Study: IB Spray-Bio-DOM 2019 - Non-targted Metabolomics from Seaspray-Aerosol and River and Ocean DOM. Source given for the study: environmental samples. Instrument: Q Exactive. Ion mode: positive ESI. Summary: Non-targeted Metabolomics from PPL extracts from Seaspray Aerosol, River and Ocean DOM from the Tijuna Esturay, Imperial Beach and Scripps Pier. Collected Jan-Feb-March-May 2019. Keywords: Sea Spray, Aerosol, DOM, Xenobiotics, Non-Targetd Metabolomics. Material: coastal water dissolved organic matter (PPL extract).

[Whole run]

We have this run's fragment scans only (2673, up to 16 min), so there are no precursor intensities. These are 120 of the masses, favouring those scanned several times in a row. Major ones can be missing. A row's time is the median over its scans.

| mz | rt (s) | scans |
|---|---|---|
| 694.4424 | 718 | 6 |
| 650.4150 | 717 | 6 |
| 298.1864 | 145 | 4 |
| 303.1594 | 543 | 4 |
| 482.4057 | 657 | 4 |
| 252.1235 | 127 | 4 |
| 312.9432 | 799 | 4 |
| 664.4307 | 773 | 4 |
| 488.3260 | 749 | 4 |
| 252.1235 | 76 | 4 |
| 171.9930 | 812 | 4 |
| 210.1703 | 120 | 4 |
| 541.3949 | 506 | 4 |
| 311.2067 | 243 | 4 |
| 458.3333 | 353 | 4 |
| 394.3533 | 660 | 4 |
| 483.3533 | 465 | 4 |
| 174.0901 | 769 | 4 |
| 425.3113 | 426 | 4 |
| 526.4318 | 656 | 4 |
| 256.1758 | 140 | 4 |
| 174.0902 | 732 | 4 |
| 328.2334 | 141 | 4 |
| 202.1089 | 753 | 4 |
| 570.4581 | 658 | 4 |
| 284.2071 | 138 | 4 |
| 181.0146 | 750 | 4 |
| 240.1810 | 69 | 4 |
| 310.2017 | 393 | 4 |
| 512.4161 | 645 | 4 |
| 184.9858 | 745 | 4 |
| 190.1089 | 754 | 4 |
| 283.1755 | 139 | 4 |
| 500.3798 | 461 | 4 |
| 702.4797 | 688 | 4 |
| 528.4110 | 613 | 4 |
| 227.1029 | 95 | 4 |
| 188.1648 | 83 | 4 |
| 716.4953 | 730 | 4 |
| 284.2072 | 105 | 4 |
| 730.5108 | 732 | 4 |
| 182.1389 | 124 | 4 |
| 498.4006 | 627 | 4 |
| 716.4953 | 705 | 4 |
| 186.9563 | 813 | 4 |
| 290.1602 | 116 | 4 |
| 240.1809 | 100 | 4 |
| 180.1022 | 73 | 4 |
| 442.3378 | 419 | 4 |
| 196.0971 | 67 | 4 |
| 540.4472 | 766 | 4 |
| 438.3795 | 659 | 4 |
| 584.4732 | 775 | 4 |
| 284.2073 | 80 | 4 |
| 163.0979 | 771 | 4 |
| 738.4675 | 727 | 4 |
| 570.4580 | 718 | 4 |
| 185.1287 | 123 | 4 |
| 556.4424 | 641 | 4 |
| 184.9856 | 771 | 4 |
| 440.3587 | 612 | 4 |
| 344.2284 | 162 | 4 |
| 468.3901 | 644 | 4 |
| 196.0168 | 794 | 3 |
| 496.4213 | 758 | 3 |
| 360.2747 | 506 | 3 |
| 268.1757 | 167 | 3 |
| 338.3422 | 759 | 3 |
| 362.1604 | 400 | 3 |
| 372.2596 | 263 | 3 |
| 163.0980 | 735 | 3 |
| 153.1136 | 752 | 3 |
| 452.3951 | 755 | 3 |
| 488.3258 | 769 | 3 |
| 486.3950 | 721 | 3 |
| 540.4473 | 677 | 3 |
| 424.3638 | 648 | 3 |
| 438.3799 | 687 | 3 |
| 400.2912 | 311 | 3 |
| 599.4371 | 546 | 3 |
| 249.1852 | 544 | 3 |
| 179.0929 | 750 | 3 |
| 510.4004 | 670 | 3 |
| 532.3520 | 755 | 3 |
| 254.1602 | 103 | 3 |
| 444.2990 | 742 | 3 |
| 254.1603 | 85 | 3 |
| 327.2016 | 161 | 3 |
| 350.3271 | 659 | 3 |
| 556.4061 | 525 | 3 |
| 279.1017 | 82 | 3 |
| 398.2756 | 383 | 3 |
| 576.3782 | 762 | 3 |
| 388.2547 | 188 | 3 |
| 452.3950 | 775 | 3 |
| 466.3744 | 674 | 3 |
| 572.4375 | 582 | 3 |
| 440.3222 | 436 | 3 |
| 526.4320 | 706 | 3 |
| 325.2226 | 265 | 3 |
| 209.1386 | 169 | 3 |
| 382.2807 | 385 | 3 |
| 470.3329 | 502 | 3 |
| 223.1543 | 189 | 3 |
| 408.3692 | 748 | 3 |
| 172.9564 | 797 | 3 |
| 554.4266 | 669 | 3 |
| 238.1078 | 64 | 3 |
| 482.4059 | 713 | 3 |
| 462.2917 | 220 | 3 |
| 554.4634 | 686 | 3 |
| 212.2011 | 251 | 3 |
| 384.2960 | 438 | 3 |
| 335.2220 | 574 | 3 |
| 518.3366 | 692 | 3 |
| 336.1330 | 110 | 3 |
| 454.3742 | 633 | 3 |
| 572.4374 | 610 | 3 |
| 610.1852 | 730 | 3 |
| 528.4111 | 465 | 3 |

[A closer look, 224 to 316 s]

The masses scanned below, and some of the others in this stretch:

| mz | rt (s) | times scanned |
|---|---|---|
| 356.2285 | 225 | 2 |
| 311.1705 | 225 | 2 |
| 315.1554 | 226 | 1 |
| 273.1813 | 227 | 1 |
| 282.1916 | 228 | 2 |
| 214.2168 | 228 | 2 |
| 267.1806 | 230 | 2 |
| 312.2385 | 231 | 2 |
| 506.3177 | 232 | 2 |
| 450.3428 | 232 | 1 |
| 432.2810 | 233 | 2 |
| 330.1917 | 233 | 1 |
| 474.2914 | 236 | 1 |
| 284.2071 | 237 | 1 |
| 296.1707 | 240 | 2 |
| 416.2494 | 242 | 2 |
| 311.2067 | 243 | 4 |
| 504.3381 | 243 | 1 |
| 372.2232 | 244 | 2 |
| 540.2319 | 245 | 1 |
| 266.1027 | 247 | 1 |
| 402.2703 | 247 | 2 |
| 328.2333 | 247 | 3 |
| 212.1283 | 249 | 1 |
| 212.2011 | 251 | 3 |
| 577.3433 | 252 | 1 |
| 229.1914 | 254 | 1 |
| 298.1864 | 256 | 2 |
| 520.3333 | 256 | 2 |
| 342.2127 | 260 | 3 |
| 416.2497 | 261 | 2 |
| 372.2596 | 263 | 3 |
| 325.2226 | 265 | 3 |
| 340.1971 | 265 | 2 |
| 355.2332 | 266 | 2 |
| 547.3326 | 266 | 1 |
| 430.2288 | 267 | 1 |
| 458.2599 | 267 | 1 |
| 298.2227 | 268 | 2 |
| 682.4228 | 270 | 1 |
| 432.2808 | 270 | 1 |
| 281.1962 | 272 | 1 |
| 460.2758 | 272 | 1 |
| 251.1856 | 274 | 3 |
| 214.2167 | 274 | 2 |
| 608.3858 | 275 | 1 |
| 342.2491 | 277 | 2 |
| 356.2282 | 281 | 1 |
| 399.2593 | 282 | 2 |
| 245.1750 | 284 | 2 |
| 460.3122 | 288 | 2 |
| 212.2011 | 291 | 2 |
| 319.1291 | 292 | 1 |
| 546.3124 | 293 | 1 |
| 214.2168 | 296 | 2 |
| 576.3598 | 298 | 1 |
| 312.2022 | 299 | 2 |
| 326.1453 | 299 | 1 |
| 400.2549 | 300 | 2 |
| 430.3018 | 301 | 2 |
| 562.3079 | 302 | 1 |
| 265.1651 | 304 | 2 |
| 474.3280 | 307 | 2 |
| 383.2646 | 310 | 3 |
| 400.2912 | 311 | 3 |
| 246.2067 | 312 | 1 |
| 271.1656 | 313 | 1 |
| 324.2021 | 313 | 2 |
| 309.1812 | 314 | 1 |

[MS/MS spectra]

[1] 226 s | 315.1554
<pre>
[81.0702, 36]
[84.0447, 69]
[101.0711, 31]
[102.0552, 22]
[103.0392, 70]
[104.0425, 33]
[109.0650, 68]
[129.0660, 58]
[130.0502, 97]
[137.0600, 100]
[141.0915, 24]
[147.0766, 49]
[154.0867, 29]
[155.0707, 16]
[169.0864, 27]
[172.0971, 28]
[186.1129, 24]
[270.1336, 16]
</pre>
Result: Ion C14H23N2O6+, likely [M+H]+ of C14H22N2O6; structure open. (p = 0.94). Class: Carboxylic acids and derivatives.
Annotated peaks: 81.0702: C6H9+; 84.0447: C4H6NO+; 101.0711: C4H9N2O+; 102.0552: C4H8NO2+; 103.0392: C4H7O3+; 109.0650: C7H9O+; 129.0660: C5H9N2O2+; 130.0502: C5H8NO3+; 137.0600: C8H9O2+; 141.0915: C8H13O2+; 147.0766: C5H11N2O3+; 154.0867: C8H12NO2+; 155.0707: C8H11O3+; 169.0864: C9H13O3+; 172.0971: C8H14NO3+; 186.1129: C9H16NO3+; 270.1336: C13H20NO5+ loss of CH3NO

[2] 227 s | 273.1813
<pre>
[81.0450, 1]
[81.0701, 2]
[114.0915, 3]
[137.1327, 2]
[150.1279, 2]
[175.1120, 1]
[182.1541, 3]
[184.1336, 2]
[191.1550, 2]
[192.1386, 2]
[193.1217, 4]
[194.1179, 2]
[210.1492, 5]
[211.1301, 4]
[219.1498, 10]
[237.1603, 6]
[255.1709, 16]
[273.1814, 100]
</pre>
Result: Ion C13H25N2O4+, likely [M+H]+ of C13H24N2O4; structure open. (p = 0.88).
Annotated peaks: 81.0450: C4H5N2+; 81.0701: C6H9+; 114.0915: C6H12NO+; 137.1327: C10H17+; 150.1279: C10H16N+; 175.1120: C12H15O+; 182.1541: C11H20NO+ loss of C2H5NO3; 184.1336: C10H18NO2+ loss of C3H7NO2; 191.1550: C12H19N2+; 192.1386: C12H18NO+; 193.1217: C12H17O2+; 194.1179: C11H16NO2+; 210.1492: C12H20NO2+ loss of CH5NO2; 219.1498: C13H19N2O+ loss of 3 H2O; 237.1603: C13H21N2O2+ loss of 2 H2O; 255.1709: C13H23N2O3+ loss of H2O; 273.1814: C13H25N2O4+ precursor

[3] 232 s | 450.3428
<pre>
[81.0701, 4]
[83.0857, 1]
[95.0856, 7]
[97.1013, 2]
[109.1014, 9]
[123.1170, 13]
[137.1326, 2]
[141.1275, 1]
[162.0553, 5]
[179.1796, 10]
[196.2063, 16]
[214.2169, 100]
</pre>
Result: Formula only (level 4): ion C23H48NO7+; adduct uncertain.
Annotated peaks: 81.0701: C6H9+; 95.0856: C7H11+; 109.1014: C8H13+; 123.1170: C9H15+; 162.0553: C9H8NO2+; 179.1796: C13H23+; 196.2063: C13H26N+; 214.2169: C13H28NO+

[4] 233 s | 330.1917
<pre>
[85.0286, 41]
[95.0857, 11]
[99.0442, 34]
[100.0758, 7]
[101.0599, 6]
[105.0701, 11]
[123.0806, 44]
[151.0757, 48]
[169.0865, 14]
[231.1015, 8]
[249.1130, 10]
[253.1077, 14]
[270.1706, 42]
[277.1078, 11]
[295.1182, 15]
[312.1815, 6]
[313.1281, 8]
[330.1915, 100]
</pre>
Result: [M+H]+ of CAR 9:2;O2, C16H27NO6 (rule-based lipid annotation).
Annotated peaks: 85.0286: C4H5O2+; 95.0857: C7H11+; 99.0442: C5H7O2+; 100.0758: C5H10NO+; 101.0599: C5H9O2+; 105.0701: C8H9+; 123.0806: C8H11O+; 151.0757: C9H11O2+; 169.0865: C9H13O3+; 231.1015: C14H15O3+; 249.1130: C14H17O4+; 253.1077: C13H17O5+; 270.1706: C14H24NO4+ loss of C2H4O2; 312.1815: C16H26NO5+ loss of H2O; 330.1915: C16H28NO6+ precursor

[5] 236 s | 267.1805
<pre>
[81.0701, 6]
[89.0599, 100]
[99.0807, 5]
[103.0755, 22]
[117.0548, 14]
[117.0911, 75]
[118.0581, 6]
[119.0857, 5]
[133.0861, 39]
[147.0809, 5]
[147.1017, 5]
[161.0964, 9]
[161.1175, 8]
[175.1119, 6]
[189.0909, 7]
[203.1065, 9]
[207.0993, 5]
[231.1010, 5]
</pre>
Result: Ion C12H27O6+, likely [M+H]+ of C12H26O6; structure open. (p = 0.96). Class: Organooxygen compounds.
Annotated peaks: 81.0701: C6H9+; 89.0599: C4H9O2+; 99.0807: C6H11O+; 103.0755: C5H11O2+; 117.0548: C5H9O3+; 117.0911: C6H13O2+; 119.0857: C9H11+; 133.0861: C6H13O3+; 147.1017: C7H15O3+; 161.1175: C8H17O3+
Structure candidates for C12H26O6 [M+H]+, most likely first: 3,6,9,12,15-Pentaoxaheptadecan-1-ol, CCOCCOCCOCCOCCOCCO (0.35); something else (0.65)

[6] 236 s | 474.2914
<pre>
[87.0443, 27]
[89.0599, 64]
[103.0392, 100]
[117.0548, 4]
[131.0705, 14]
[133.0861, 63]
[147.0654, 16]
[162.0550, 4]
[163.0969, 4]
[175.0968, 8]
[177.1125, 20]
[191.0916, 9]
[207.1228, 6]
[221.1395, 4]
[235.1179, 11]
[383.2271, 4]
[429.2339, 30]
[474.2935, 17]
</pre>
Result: Ion C20H44NO11+, likely [M+NH4]+ of C20H40O11; structure open. (p = 0.97).
Annotated peaks: 87.0443: C4H7O2+; 89.0599: C4H9O2+; 103.0392: C4H7O3+; 117.0548: C5H9O3+; 131.0705: C6H11O3+; 133.0861: C6H13O3+; 147.0654: C6H11O4+; 162.0550: C9H8NO2+; 175.0968: C8H15O4+; 177.1125: C8H17O4+; 191.0916: C8H15O5+; 207.1228: C9H19O5+; 221.1395: C10H21O5+; 235.1179: C10H19O6+; 383.2271: C17H35O9+ loss of C3H9NO2; 429.2339: C18H37O11+ loss of C2H7N; 474.2935: C20H44NO11+ precursor
Structure candidates for C20H40O11 [M+NH4]+, most likely first: CCOC(=O)COCCOCCOCCOCCOCCOCCOCCOCCO (in silico) (0.19); something else (0.81)

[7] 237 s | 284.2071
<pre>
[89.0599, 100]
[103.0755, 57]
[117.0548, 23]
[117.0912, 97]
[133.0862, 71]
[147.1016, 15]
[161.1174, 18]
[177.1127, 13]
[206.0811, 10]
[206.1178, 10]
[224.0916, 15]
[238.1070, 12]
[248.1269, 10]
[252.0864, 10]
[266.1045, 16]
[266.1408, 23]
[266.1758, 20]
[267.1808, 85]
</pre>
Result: Ion C12H30NO6+, likely [M+NH4]+ of C12H26O6; structure open. (p = 0.95). Class: Organooxygen compounds.
Annotated peaks: 89.0599: C4H9O2+; 103.0755: C5H11O2+; 117.0548: C5H9O3+; 117.0912: C6H13O2+; 133.0862: C6H13O3+; 147.1016: C7H15O3+; 267.1808: C12H27O6+ loss of NH3
Structure candidates for C12H26O6 [M+NH4]+, most likely first: 3,6,9,12,15-Pentaoxaheptadecan-1-ol, CCOCCOCCOCCOCCOCCO (0.34); something else (0.66)

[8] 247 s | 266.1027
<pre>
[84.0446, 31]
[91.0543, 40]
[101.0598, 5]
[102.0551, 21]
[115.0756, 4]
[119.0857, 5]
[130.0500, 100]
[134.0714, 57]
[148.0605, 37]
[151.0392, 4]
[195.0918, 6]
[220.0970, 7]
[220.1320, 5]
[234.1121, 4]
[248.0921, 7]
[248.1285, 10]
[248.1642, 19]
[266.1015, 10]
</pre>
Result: Ion C13H16NO5+, likely [M+H]+ of C13H15NO5; structure open. (p = 1.00). Class: Carboxylic acids and derivatives.
Annotated peaks: 84.0446: C4H6NO+; 91.0543: C7H7+; 101.0598: C5H9O2+; 102.0551: C4H8NO2+; 115.0756: C6H11O2+; 119.0857: C9H11+; 130.0500: C5H8NO3+; 148.0605: C5H10NO4+; 151.0392: C8H7O3+; 220.0970: C12H14NO3+ loss of CH2O2; 248.0921: C13H14NO4+ loss of H2O; 266.1015: C13H16NO5+ precursor
Structure candidates for C13H15NO5 [M+H]+, most likely first: N-Phenylacetylglutamic acid, O=C(O)CCC(NC(=O)Cc1ccccc1)C(=O)O (0.14); something else (0.86)

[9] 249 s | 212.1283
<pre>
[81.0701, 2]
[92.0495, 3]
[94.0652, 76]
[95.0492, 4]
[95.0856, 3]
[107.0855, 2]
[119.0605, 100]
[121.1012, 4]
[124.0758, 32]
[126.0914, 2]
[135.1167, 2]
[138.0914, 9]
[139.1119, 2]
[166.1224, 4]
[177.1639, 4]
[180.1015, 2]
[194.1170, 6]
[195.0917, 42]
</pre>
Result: Composition C11H18NO3+; not identified further.

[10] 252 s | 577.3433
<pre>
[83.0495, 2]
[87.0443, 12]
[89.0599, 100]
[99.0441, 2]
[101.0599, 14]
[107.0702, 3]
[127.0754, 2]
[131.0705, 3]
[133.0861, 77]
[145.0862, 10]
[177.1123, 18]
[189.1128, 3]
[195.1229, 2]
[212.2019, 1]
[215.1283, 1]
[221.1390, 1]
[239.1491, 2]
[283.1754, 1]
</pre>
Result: Composition C25H53O14+; not identified further. (p = 0.95).
Annotated peaks: 87.0443: C4H7O2+; 89.0599: C4H9O2+; 101.0599: C5H9O2+; 133.0861: C6H13O3+; 145.0862: C7H13O3+; 177.1123: C8H17O4+

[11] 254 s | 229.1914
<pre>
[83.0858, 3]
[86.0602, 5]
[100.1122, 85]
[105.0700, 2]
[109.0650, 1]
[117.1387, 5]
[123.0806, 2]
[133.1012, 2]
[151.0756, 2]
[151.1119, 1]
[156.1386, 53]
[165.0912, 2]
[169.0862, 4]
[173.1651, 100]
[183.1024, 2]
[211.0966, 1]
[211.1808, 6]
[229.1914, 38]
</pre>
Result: Composition C12H25N2O2+; not identified further. (p = 1.00). Class: Carboxylic acids and derivatives.
Annotated peaks: 86.0602: C4H8NO+; 100.1122: C6H14N+; 117.1387: C6H17N2+; 156.1386: C9H18NO+ loss of C3H7NO; 173.1651: C9H21N2O+ loss of C3H4O; 211.1808: C12H23N2O+ loss of H2O; 229.1914: C12H25N2O2+ precursor

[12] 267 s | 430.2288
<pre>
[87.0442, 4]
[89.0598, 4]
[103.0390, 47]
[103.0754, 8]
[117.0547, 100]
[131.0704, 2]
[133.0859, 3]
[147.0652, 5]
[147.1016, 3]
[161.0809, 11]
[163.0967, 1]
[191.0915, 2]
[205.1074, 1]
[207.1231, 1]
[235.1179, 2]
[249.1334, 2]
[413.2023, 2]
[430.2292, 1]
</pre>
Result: [M+NH4]+ of C17H32O11, probably COC(=O)COCCOCCOCCOCCOCCOCCOCC(=O)O. (p = 0.74). Class: Carboxylic acids and derivatives.
Annotated peaks: 87.0442: C4H7O2+; 103.0390: C4H7O3+; 103.0754: C5H11O2+; 117.0547: C5H9O3+; 147.0652: C6H11O4+; 161.0809: C7H13O4+; 430.2292: C17H36NO11+ precursor
Structure candidates for C17H32O11 [M+NH4]+, most likely first: COC(=O)COCCOCCOCCOCCOCCOCCOCC(=O)O (0.74); something else (0.26)

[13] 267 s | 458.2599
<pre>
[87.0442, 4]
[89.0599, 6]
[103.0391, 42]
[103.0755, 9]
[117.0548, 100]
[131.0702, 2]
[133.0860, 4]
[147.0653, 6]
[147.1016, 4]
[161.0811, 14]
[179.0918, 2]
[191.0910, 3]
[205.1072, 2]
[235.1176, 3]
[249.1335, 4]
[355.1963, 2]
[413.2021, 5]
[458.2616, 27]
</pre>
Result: Tentatively COC(=O)CCOCCOCCOCCOCCOCCOCCOCC(=O)OC or a related isomer (C19H36O11, [M+NH4]+). (p = 0.51). Class: Carboxylic acids and derivatives.
Annotated peaks: 87.0442: C4H7O2+; 89.0599: C4H9O2+; 103.0391: C4H7O3+; 103.0755: C5H11O2+; 117.0548: C5H9O3+; 133.0860: C6H13O3+; 147.0653: C6H11O4+; 147.1016: C7H15O3+; 161.0811: C7H13O4+; 413.2021: C17H33O11+ loss of C2H7N; 458.2616: C19H40NO11+ precursor
Structure candidates, most likely first: COC(=O)CCOCCOCCOCCOCCOCCOCCOCC(=O)OC as [M+NH4]+ (0.34); NOCCOCCOCCOCCOCCOCCOCCOCCOCCC(=O)O as [M+H]+ (0.16); COC(=O)CCOCCOCCOCCOCCOCCOCCOCCC(=O)O as [M+NH4]+ (0.03); something else (0.47)

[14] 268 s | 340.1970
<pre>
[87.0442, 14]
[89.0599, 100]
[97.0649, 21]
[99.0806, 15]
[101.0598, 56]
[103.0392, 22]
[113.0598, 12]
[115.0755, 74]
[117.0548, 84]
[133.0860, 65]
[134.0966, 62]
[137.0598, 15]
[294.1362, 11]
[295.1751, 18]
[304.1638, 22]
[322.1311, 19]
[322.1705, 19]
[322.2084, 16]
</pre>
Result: Best ion formula, uncertain: C14H30NO8+. (p = 0.65).
Annotated peaks: 87.0442: C4H7O2+; 89.0599: C4H9O2+; 97.0649: C6H9O+; 99.0806: C6H11O+; 101.0598: C5H9O2+; 103.0392: C4H7O3+; 113.0598: C6H9O2+; 115.0755: C6H11O2+; 117.0548: C5H9O3+; 133.0860: C6H13O3+; 137.0598: C8H9O2+; 295.1751: C13H27O7+ loss of CH3NO

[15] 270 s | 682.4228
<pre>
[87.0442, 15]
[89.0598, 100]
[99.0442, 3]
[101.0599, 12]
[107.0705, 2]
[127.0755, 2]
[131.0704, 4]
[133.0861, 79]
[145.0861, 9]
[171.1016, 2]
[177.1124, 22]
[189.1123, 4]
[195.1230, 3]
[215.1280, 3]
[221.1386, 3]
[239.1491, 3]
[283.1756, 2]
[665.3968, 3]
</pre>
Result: Ion C29H64NO16+, likely [M+NH4]+ of C29H60O16; structure open. (p = 0.79).
Annotated peaks: 87.0442: C4H7O2+; 89.0598: C4H9O2+; 101.0599: C5H9O2+; 131.0704: C6H11O3+; 133.0861: C6H13O3+; 145.0861: C7H13O3+; 177.1124: C8H17O4+
Structure candidates for C29H60O16 [M+NH4]+, most likely first: OCCOCCOCCOCCOCCOCCOCCOCC(O)COCCOCCOCCOCCOCCOCCO (in silico) (0.09); COC(O)COCCOCCOCCOCCOCCOCCOCCOCCOCCOCCOCCOCCOCCO (0.05); OCCOCCOCCOCCOCCOCCOCC(O)CC(O)COCCOCCOCCOCCOCCOCCO (in silico) (0.03); something else (0.83)

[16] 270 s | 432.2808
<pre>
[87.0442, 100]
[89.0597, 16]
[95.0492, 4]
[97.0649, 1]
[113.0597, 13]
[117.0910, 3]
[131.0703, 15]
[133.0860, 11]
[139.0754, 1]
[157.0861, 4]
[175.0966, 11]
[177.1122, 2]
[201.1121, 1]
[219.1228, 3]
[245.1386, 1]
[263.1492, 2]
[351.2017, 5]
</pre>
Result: [M+NH4]+ of C18H38O10, probably Nonaethylene glycol, OCCOCCOCCOCCOCCOCCOCCOCCOCCO. (p = 0.79). Class: Organooxygen compounds.
Annotated peaks: 87.0442: C4H7O2+; 89.0597: C4H9O2+; 113.0597: C6H9O2+; 131.0703: C6H11O3+; 133.0860: C6H13O3+; 175.0966: C8H15O4+; 351.2017: C16H31O8+
Structure candidates for C18H38O10 [M+NH4]+, most likely first: Nonaethylene glycol, OCCOCCOCCOCCOCCOCCOCCOCCOCCO (0.79); something else (0.21)

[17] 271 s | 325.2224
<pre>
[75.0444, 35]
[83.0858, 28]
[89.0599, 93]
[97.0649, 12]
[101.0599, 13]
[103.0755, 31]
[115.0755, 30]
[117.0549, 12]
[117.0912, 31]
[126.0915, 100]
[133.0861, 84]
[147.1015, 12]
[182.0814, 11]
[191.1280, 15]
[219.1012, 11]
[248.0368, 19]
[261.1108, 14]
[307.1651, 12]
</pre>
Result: Low-mass fragments fit 147.1015 C7H15O3+, 133.0861 C6H13O3+, 126.0915 C7H12NO+, 117.0912 C6H13O2+, 117.0549 C5H9O3+, 115.0755 C6H11O2+, 103.0755 C5H11O2+, 101.0599 C5H9O2+, 97.0649 C6H9O+, 89.0599 C4H9O2+, 83.0858 C6H11+, 75.0444 C3H7O2+. Commonly read as 133.0861 (polyethylene glycol unit), 89.0599 (polyethylene glycol unit), though other structures fit. Formula: undetermined. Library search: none.

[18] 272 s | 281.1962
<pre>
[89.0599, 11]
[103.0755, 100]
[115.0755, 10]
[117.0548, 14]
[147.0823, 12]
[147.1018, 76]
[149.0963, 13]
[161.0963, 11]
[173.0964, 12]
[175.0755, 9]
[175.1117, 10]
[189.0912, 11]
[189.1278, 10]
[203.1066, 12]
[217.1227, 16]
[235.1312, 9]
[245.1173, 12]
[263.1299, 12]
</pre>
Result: Ion C13H29O6+, likely [M+H]+ of C13H28O6; structure open. (p = 0.88).
Annotated peaks: 89.0599: C4H9O2+; 103.0755: C5H11O2+; 115.0755: C6H11O2+; 117.0548: C5H9O3+; 147.1018: C7H15O3+; 149.0963: C10H13O+

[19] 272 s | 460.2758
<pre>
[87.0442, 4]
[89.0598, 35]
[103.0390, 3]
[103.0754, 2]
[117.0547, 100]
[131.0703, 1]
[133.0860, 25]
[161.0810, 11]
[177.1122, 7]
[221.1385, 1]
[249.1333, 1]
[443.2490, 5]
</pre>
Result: [M+NH4]+ of C19H38O11, probably COC(=O)COCCOCCOCCOCCOCCOCCOCCOCCO. (p = 0.74). Class: Carboxylic acids and derivatives.
Annotated peaks: 87.0442: C4H7O2+; 89.0598: C4H9O2+; 117.0547: C5H9O3+; 133.0860: C6H13O3+; 161.0810: C7H13O4+; 177.1122: C8H17O4+; 443.2490: C19H39O11+ loss of NH3
Structure candidates for C19H38O11 [M+NH4]+, most likely first: COC(=O)COCCOCCOCCOCCOCCOCCOCCOCCO (0.74); O=C(O)CCOCCOCCOCCOCCOCCOCCOCCOCCO (0.05); something else (0.21)

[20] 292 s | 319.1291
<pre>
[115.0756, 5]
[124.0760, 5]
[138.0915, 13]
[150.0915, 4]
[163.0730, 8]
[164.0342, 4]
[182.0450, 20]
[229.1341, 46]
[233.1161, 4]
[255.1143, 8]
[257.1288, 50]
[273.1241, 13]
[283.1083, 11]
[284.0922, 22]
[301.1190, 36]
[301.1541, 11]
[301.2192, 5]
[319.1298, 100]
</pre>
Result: Composition C16H19N2O5+; not identified further. (p = 0.98).
Annotated peaks: 115.0756: C6H11O2+; 124.0760: C7H10NO+; 138.0915: C8H12NO+; 150.0915: C9H12NO+; 164.0342: C8H6NO3+; 182.0450: C8H8NO4+; 229.1341: C14H17N2O+ loss of C2H2O4; 257.1288: C15H17N2O2+ loss of CH2O3; 273.1241: C15H17N2O3+ loss of CH2O2; 283.1083: C16H15N2O3+ loss of 2 H2O; 284.0922: C16H14NO4+ loss of H2O + NH3; 301.1190: C16H17N2O4+ loss of H2O; 319.1298: C16H19N2O5+ precursor

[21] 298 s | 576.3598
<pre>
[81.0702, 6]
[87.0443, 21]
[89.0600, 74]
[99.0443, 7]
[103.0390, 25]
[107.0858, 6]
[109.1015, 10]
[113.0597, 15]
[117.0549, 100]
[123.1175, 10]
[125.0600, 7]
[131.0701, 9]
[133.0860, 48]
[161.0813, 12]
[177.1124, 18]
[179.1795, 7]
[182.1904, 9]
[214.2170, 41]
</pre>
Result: Best ion formula, uncertain: C25H54NO13+. The call may need more than this one scan. (p = 0.73).
Annotated peaks: 81.0702: C6H9+; 87.0443: C4H7O2+; 89.0600: C4H9O2+; 99.0443: C5H7O2+; 103.0390: C4H7O3+; 107.0858: C8H11+; 109.1015: C8H13+; 113.0597: C6H9O2+; 117.0549: C5H9O3+; 123.1175: C9H15+; 125.0600: C7H9O2+; 131.0701: C6H11O3+; 133.0860: C6H13O3+; 161.0813: C7H13O4+; 177.1124: C8H17O4+; 179.1795: C13H23+; 182.1904: C12H24N+; 214.2170: C13H28NO+

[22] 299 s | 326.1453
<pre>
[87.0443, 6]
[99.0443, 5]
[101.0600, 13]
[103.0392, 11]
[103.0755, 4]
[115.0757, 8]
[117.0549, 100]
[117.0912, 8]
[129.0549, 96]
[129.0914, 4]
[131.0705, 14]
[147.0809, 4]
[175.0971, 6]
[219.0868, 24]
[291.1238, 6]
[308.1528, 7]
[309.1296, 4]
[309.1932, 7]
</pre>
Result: Ion C12H24NO9+, likely [M+NH4]+ of C12H20O9; structure open. (p = 0.96).
Annotated peaks: 87.0443: C4H7O2+; 99.0443: C5H7O2+; 101.0600: C5H9O2+; 103.0392: C4H7O3+; 103.0755: C5H11O2+; 115.0757: C6H11O2+; 117.0549: C5H9O3+; 117.0912: C6H13O2+; 129.0549: C6H9O3+; 129.0914: C7H13O2+; 131.0705: C6H11O3+; 147.0809: C10H11O+; 175.0971: C8H15O4+; 219.0868: C9H15O6+
Structure candidates for C12H20O9 [M+NH4]+, most likely first: methyl 2-[2,3-bis(2-methoxy-2-oxoethoxy)propoxy]acetate, COC(=O)COCC(COCC(=O)OC)OCC(=O)OC (0.31); 2,3-bis(acetyloxymethoxy)propoxymethyl acetate, CC(=O)OCOCC(COCOC(C)=O)OCOC(C)=O (0.06); 2,3-bis(2-hydroxypropanoyloxy)propyl 2-hydroxypropanoate, CC(O)C(=O)OCC(COC(=O)C(C)O)OC(=O)C(C)O (0.04); something else (0.59)

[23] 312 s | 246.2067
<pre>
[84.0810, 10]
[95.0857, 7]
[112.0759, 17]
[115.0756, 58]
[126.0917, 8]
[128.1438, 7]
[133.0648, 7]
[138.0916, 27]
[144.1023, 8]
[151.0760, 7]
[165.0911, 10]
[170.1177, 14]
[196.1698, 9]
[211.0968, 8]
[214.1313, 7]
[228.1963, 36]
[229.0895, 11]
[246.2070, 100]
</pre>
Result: Best ion formula, uncertain: C13H28NO3+. (p = 0.84).
Annotated peaks: 84.0810: C5H10N+; 95.0857: C7H11+; 112.0759: C6H10NO+; 115.0756: C6H11O2+; 126.0917: C7H12NO+; 128.1438: C8H18N+; 144.1023: C7H14NO2+; 196.1698: C12H22NO+; 228.1963: C13H26NO2+ loss of H2O; 246.2070: C13H28NO3+ precursor

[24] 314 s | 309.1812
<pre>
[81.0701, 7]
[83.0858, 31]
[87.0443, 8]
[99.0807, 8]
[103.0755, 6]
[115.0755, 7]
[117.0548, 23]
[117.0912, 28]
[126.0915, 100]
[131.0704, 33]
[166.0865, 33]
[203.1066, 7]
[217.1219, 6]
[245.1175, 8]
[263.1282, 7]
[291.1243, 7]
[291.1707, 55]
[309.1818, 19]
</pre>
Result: Composition C16H25N2O4+; not identified further. (p = 0.95).
Annotated peaks: 81.0701: C6H9+; 83.0858: C6H11+; 87.0443: C4H7O2+; 99.0807: C6H11O+; 103.0755: C5H11O2+; 115.0755: C6H11O2+; 117.0548: C5H9O3+; 117.0912: C6H13O2+; 126.0915: C7H12NO+; 131.0704: C6H11O3+; 166.0865: C9H12NO2+; 203.1066: C13H15O2+; 217.1219: C14H17O2+ loss of C2H8N2O2; 245.1175: C15H17O3+; 263.1282: C15H19O4+ loss of CH6N2; 291.1707: C16H23N2O3+ loss of H2O; 309.1818: C16H25N2O4+ precursor

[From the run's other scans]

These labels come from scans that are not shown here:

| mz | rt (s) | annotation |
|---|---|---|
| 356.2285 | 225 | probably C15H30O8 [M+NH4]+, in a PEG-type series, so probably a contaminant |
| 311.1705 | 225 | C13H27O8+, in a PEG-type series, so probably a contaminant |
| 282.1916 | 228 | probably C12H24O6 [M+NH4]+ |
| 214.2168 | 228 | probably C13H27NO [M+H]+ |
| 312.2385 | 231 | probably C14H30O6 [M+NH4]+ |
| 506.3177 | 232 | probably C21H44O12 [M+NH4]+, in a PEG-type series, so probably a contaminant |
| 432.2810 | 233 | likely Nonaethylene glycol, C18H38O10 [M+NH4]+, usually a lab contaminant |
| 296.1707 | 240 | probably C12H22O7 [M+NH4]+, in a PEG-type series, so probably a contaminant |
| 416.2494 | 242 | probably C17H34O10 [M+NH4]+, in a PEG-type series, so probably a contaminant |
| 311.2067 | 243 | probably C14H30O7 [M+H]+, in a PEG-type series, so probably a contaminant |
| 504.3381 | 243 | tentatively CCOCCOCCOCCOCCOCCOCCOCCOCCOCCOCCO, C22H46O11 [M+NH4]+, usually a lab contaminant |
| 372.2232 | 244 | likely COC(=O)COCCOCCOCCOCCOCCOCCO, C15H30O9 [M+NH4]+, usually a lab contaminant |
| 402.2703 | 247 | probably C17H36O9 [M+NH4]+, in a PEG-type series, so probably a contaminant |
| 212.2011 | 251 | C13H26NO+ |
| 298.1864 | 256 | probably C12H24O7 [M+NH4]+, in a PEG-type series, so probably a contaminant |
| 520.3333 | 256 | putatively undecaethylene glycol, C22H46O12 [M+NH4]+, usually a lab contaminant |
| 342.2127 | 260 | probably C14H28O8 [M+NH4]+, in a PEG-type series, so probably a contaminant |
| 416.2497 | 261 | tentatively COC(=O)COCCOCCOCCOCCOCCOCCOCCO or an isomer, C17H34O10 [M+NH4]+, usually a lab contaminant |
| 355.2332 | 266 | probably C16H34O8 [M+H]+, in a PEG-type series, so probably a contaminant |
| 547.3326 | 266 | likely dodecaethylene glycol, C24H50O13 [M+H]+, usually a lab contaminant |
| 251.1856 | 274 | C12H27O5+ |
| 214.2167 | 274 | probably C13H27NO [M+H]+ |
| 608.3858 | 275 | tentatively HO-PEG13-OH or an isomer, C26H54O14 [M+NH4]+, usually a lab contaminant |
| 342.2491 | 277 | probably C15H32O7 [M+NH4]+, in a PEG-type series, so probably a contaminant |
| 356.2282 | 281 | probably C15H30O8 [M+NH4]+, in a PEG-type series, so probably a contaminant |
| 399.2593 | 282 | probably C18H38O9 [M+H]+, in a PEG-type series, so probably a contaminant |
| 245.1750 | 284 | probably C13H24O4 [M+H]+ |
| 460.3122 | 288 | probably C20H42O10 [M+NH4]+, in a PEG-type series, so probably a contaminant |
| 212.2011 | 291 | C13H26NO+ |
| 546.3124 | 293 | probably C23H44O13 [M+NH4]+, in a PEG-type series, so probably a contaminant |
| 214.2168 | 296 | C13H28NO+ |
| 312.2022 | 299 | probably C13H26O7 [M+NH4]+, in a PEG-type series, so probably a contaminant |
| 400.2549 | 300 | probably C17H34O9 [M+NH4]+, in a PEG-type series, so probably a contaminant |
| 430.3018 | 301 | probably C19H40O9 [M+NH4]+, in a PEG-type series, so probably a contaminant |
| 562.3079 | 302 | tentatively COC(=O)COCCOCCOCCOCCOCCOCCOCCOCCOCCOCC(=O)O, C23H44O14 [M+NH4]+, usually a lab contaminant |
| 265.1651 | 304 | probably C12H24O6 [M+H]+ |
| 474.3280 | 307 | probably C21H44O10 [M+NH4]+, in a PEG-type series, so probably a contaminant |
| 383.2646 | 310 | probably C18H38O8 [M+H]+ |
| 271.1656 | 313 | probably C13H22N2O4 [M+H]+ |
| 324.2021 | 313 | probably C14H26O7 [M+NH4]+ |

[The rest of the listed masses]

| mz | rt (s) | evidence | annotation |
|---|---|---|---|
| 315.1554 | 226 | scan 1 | probably C14H22N2O6 [M+H]+ |
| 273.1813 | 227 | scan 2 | probably C13H24N2O4 [M+H]+ |
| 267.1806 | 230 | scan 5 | probably C12H26O6 [M+H]+, in a PEG-type series, so probably a contaminant |
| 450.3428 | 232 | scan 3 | C23H48NO7+ |
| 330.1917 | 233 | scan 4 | CAR 9:2;O2, C16H27NO6 [M+H]+ |
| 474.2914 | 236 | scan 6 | probably C20H40O11 [M+NH4]+, in a PEG-type series, so probably a contaminant |
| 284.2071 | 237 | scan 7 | probably C12H26O6 [M+NH4]+, in a PEG-type series, so probably a contaminant |
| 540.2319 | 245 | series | likely a PEG-type polymer or detergent, in a series with steps of C2H4O |
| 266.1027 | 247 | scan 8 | probably C13H15NO5 [M+H]+ |
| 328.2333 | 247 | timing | probably [M+NH4]+ of the molecule that gives 311.2067 (C14H30O7), in a PEG-type series, so probably a contaminant |
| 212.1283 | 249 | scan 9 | probably C11H18NO3+ |
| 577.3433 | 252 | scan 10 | C25H53O14+ |
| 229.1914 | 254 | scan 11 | C12H25N2O2+ |
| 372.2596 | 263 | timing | probably [M+NH4]+ of the molecule that gives 355.2332 (C16H34O8), in a PEG-type series, so probably a contaminant |
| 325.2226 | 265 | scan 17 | unknown |
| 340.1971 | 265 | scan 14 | tentatively C14H30NO8+, in a PEG-type series, so probably a contaminant |
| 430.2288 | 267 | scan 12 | likely COC(=O)COCCOCCOCCOCCOCCOCCOCC(=O)O, C17H32O11 [M+NH4]+, usually a lab contaminant |
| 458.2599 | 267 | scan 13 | tentatively COC(=O)CCOCCOCCOCCOCCOCCOCCOCC(=O)OC or an isomer, C19H36O11 [M+NH4]+, usually a lab contaminant |
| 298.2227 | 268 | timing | probably [M+NH4]+ of the molecule that gives 281.1962 (C13H28O6) |
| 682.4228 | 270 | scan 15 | probably C29H60O16 [M+NH4]+, in a PEG-type series, so probably a contaminant |
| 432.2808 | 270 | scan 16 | likely Nonaethylene glycol, C18H38O10 [M+NH4]+, usually a lab contaminant |
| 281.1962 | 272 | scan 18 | probably C13H28O6 [M+H]+ |
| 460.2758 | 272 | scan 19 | likely COC(=O)COCCOCCOCCOCCOCCOCCOCCOCCO, C19H38O11 [M+NH4]+, usually a lab contaminant |
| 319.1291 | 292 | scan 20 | C16H19N2O5+ |
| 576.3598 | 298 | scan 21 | tentatively C25H54NO13+, in a PEG-type series, so probably a contaminant |
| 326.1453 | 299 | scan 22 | probably C12H20O9 [M+NH4]+ |
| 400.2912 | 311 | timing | probably [M+NH4]+ of the molecule that gives 383.2646 (C18H38O8) |
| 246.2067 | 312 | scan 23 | tentatively C13H28NO3+ |
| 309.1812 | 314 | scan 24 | C16H25N2O4+ |

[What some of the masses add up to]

- At 243 s, 2 masses probably come from one molecule, C14H30O7, in a PEG-type series, so probably a contaminant: 311.2067 [M+H]+ and 328.2333 [M+NH4]+.
- At 266 s, 2 masses probably come from one molecule, C16H34O8, in a PEG-type series, so probably a contaminant: 355.2332 [M+H]+ and 372.2596 [M+NH4]+.
- At 272 s, 2 masses probably come from one molecule, C13H28O6: 281.1962 [M+H]+ and 298.2227 [M+NH4]+.
- At 310 s, 2 masses probably come from one molecule, C18H38O8: 383.2646 [M+H]+ and 400.2912 [M+NH4]+.